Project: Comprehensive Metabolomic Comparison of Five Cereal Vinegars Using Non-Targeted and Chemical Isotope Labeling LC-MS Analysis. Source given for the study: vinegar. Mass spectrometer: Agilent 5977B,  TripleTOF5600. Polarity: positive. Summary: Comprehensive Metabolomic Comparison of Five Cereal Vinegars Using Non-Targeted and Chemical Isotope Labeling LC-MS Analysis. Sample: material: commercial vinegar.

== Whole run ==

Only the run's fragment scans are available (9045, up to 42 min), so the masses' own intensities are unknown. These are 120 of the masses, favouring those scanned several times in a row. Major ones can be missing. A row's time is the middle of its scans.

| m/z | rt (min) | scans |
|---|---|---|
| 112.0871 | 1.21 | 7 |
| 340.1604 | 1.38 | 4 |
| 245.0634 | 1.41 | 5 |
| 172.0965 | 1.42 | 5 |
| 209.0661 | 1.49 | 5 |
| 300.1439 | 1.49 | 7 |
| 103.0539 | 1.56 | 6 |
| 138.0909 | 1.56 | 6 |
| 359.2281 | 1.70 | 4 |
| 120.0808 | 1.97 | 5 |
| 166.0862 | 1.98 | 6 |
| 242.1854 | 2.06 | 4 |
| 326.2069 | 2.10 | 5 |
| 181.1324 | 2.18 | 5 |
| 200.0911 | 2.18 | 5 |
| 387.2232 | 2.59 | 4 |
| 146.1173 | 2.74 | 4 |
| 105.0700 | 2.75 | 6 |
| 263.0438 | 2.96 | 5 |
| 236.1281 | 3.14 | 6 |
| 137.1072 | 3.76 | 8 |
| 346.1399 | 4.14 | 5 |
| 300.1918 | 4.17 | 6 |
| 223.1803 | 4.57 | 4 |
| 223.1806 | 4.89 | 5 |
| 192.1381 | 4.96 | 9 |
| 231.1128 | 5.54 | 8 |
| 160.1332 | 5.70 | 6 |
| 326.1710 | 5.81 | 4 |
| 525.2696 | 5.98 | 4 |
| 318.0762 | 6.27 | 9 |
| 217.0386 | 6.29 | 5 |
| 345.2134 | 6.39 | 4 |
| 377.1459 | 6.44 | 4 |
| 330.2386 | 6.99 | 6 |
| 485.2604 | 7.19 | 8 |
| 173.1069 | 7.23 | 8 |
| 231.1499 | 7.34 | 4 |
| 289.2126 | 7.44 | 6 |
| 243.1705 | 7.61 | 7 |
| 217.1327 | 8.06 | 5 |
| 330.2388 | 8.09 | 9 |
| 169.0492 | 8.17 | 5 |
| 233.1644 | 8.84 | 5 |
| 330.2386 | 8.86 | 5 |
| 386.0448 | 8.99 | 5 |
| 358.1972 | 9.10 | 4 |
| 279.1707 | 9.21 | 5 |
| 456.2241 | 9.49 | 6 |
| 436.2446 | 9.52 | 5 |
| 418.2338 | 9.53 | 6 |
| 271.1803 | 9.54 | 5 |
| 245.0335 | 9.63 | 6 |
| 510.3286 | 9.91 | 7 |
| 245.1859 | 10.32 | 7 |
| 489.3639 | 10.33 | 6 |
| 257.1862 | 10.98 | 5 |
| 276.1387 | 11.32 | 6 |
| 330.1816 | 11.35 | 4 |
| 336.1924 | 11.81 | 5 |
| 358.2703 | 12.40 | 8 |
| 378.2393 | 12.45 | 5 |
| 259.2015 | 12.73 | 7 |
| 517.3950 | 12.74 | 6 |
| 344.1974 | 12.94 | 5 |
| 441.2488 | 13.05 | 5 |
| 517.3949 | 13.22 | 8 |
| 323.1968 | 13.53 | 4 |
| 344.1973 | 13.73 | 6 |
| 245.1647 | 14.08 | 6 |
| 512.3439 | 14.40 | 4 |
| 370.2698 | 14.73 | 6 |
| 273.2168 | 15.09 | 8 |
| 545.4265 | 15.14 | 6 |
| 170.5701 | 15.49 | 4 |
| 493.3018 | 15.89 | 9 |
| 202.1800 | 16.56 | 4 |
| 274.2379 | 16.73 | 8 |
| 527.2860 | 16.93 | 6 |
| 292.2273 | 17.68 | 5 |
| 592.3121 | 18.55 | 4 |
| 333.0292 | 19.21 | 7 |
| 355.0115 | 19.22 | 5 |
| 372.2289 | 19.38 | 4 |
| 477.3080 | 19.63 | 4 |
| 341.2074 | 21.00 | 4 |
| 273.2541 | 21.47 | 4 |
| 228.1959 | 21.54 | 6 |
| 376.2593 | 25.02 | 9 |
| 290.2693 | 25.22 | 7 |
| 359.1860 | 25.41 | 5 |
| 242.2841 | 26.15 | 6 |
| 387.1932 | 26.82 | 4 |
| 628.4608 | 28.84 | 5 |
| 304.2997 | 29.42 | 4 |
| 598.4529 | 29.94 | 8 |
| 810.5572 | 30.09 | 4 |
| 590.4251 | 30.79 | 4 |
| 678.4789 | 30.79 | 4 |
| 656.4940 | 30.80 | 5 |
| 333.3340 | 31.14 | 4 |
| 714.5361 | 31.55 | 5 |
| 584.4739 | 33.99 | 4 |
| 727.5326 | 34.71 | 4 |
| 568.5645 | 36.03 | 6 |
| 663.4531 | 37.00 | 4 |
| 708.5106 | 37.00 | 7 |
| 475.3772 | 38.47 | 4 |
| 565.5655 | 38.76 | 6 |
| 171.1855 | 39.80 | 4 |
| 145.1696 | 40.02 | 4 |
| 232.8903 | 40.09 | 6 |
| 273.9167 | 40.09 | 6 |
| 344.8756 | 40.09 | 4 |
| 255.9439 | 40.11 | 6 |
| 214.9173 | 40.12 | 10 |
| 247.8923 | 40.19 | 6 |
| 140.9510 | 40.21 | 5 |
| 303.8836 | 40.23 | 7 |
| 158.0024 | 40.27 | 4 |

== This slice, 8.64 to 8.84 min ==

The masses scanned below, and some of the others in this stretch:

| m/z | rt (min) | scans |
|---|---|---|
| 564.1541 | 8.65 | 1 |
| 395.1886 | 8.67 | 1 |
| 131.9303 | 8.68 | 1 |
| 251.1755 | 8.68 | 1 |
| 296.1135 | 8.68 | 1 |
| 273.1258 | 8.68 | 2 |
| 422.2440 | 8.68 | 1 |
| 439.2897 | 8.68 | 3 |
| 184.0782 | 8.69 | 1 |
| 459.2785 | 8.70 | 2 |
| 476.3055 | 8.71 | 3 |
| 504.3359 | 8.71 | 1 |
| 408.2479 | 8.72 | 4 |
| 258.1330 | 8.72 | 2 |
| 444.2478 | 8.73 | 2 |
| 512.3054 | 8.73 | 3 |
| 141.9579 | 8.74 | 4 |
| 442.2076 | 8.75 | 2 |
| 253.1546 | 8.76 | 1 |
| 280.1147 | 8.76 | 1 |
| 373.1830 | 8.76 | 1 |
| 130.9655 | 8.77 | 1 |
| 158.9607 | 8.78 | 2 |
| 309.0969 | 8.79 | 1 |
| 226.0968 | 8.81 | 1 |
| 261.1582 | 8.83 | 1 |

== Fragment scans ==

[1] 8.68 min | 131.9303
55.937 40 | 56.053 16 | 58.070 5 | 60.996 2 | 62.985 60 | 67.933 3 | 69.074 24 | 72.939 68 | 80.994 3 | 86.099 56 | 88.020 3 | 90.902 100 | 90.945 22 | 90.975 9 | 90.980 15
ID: Likely inorganic or metal-containing ion. (p = 0.80)

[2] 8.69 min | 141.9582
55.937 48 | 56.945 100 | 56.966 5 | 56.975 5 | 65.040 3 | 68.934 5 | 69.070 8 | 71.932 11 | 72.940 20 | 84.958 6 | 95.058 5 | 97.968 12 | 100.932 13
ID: Likely inorganic or metal-containing ion. (p = 0.80)

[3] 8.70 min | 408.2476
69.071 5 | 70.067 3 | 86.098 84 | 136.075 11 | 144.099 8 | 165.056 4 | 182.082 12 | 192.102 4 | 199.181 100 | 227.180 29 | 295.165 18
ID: Tentatively Ile-Ile-Tyr, CCC(C)C(N)C(=O)NC(C(=O)NC(Cc1ccc(O)cc1)C(=O)O)C(C)CC or a related isomer (C21H33N3O5, [M+H]+). (p = 0.53). Class: Polypeptides.
Peak formulas, by exact mass:
  69.071 = C5H9+
  136.075 = C8H10NO+
  182.082 = C9H12NO3+
  192.102 = C11H14NO2+
  199.181 = C11H23N2O+
  227.180 = C17H23+
  295.165 = C15H23N2O4+
Ranked candidates for C21H33N3O5 [M+H]+:
  Ile-Ile-Tyr, CCC(C)C(N)C(=O)NC(C(=O)NC(Cc1ccc(O)cc1)C(=O)O)C(C)CC 9%
  Ile-Leu-Tyr, CCC(C)C(N)C(=O)NC(CC(C)C)C(=O)NC(Cc1ccc(O)cc1)C(=O)O 8%
  Leu-Leu-Tyr, CC(C)CC(N)C(=O)NC(CC(C)C)C(=O)NC(Cc1ccc(O)cc1)C(=O)O 6%
  Leu-Ile-Tyr, CCC(C)C(NC(=O)C(N)CC(C)C)C(=O)NC(Cc1ccc(O)cc1)C(=O)O 6%
  other 71%

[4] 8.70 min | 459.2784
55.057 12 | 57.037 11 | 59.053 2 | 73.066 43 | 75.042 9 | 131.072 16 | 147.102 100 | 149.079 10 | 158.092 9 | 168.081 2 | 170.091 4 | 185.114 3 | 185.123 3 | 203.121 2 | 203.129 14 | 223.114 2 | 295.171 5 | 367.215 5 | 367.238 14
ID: Ion formula C20H43O11+; adduct and structure open. This ion alone may not settle the call. (p = 0.95).
Peak formulas, by exact mass:
  147.102 = C7H15O3+
  203.129 = C10H19O4+

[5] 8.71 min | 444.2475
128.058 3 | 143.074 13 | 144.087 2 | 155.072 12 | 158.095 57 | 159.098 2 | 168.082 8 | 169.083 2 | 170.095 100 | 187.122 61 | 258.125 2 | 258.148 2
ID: Ion formula C22H35N3NaO5+; adduct and structure open. This ion alone may not settle the call. (p = 0.95).
Peak formulas, by exact mass:
  143.074 = C10H9N+•
  155.072 = C9H10NNa+•
  158.095 = C9H13NNa+
  170.095 = C10H13NNa+
  187.122 = C10H16N2Na+

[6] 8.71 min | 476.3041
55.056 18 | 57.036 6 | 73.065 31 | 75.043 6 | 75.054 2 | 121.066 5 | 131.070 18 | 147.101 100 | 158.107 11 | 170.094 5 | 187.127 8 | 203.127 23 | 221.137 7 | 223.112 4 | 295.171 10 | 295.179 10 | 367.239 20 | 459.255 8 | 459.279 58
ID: Likely formula C20H42O11 ([M+NH4]+, ion C20H46NO11+). (p = 0.97). Class: Glycerolipids.
Peak formulas, by exact mass:
  73.065 = C4H9O+
  121.066 = C8H9O+
  131.070 = C6H11O3+
  147.101 = C7H15O3+
  203.127 = C10H19O4+
  459.279 = C20H43O11+ (NH3 lost)

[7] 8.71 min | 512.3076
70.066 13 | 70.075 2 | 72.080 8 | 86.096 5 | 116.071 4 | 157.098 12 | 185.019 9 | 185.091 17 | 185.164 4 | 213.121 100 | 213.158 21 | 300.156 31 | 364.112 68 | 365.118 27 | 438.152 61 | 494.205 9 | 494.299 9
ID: Low-mass fragments fit 86.096 C5H12N+, 72.080 C4H10N+.

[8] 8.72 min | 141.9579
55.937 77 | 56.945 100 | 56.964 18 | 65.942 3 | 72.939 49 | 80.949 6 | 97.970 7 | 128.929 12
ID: Likely inorganic or metal-containing ion. (p = 0.80)

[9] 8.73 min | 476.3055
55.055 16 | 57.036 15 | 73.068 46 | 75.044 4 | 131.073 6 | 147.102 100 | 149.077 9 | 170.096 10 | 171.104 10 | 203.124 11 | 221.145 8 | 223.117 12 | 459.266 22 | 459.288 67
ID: Ion formula C20H46NO11+; adduct and structure open. A better scan would help confirm this.

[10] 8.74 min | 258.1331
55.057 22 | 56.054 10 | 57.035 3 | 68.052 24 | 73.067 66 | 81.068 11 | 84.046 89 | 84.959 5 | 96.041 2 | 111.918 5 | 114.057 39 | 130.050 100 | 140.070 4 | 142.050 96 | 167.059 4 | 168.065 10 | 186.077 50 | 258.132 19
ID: Low-mass fragments fit 142.050 C6H8NO3+, 130.050 C5H8NO3+.

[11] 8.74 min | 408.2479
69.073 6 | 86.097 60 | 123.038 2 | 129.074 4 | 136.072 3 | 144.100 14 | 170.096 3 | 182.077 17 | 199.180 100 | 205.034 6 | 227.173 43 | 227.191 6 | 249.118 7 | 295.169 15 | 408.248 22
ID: Tentatively Ile-Ile-Tyr, CCC(C)C(N)C(=O)NC(C(=O)NC(Cc1ccc(O)cc1)C(=O)O)C(C)CC or a related isomer (C21H33N3O5, [M+H]+). (p = 0.53). Class: Polypeptides.
Peak formulas, by exact mass:
  86.097 = C5H12N+
  182.077 = C4H12N3O5+
  199.180 = C11H23N2O+
  295.169 = C20H23O2+
  408.248 = C21H34N3O5+ precursor
Ranked candidates for C21H33N3O5 [M+H]+:
  Ile-Ile-Tyr, CCC(C)C(N)C(=O)NC(C(=O)NC(Cc1ccc(O)cc1)C(=O)O)C(C)CC 9%
  Ile-Leu-Tyr, CCC(C)C(N)C(=O)NC(CC(C)C)C(=O)NC(Cc1ccc(O)cc1)C(=O)O 8%
  Leu-Leu-Tyr, CC(C)CC(N)C(=O)NC(CC(C)C)C(=O)NC(Cc1ccc(O)cc1)C(=O)O 6%
  Leu-Ile-Tyr, CCC(C)C(NC(=O)C(N)CC(C)C)C(=O)NC(Cc1ccc(O)cc1)C(=O)O 6%
  other 71%

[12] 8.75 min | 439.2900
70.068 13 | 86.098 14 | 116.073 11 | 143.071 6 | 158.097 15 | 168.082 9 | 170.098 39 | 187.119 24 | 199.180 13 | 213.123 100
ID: Likely formula C22H38N4O5 ([M+H]+, ion C22H39N4O5+). (p = 0.93). Class: Polypeptides.
Peak formulas, by exact mass:
  143.071 = C7H11O3+
  158.097 = C11H12N+
  168.082 = C12H10N+
  187.119 = C7H15N4O2+
  199.180 = C11H23N2O+
  213.123 = C10H17N2O3+
Ranked candidates for C22H38N4O5 [M+H]+:
  CCC(C)C(N)C(=O)NC(CC(C)C)C(=O)N1CCCC1C(=O)N1CCCC1C(=O)O 6%
  CCC(C)C(NC(=O)C(N)CC(C)C)C(=O)N1CCCC1C(=O)N1CCCC1C(=O)O (in silico) 4%
  CCC(C)C(N)C(=O)NC(C(=O)N1CCCC1C(=O)N1CCCC1C(=O)O)C(C)CC (in silico) 3%
  CC(C)CC(N)C(=O)NC(CC(C)C)C(=O)N1CCCC1C(=O)N1CCCC1C(=O)O (in silico) 3%
  other 84%

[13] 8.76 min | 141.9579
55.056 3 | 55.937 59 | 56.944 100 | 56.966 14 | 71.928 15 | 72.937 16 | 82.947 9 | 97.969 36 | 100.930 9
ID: Likely inorganic or metal-containing ion. (p = 0.80)

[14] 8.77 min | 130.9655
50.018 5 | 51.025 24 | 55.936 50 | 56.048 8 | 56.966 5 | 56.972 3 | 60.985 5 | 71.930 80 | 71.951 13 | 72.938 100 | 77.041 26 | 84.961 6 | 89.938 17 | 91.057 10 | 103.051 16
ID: Likely inorganic or metal-containing ion. (p = 0.80)

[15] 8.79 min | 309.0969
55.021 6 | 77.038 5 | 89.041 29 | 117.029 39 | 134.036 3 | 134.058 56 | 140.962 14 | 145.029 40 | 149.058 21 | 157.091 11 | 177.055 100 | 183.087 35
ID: Ion formula C15H17O7+; adduct and structure open. (p = 0.98).
Peak formulas, by exact mass:
  77.038 = C6H5+
  145.029 = C9H5O2+
  177.055 = C10H9O3+

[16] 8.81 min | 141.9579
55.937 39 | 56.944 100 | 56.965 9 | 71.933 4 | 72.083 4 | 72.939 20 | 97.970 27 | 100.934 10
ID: Likely inorganic or metal-containing ion. (p = 0.80)

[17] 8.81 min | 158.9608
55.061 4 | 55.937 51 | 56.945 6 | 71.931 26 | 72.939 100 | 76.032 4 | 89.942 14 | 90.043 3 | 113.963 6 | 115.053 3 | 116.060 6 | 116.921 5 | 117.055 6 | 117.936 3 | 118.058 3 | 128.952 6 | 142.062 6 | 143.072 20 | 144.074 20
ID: Likely inorganic or metal-containing ion. (p = 0.80)

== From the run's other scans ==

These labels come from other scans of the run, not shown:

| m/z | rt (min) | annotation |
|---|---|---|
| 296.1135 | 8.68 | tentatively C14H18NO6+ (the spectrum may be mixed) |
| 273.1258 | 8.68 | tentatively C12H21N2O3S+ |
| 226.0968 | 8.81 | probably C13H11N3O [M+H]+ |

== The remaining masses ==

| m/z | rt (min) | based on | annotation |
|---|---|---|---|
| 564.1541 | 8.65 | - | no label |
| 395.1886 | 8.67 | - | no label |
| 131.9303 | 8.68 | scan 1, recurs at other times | probably an inorganic or metal-containing ion (perhaps background, or a peak's tail) |
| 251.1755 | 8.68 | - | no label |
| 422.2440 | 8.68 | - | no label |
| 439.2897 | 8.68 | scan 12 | probably C22H38N4O5 [M+H]+ |
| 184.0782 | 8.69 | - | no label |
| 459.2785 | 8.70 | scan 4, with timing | probably [M+H]+ of the molecule that gives 476.3055 (C20H42O11) |
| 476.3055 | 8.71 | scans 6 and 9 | probably C20H42O11 [M+NH4]+ |
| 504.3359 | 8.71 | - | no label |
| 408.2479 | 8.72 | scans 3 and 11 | tentatively Ile-Ile-Tyr or an isomer, C21H33N3O5 [M+H]+ |
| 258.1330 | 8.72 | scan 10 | no label |
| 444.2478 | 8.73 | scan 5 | probably C22H35N3NaO5+ |
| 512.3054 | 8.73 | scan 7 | no label |
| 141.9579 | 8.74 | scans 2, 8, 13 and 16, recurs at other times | probably an inorganic or metal-containing ion (perhaps background, or a peak's tail) |
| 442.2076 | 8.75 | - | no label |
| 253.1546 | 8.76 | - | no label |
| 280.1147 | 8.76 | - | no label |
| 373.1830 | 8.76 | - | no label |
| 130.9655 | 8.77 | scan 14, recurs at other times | probably an inorganic or metal-containing ion (perhaps background, or a peak's tail) |
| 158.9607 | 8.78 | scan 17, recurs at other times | probably an inorganic or metal-containing ion (perhaps background, or a peak's tail) |
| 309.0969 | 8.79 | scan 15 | C15H17O7+ |
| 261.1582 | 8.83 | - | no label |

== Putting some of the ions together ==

- At 8.71 min, 2 masses probably come from one molecule, C20H42O11: 476.3055 [M+NH4]+ and 459.2785 [M+H]+.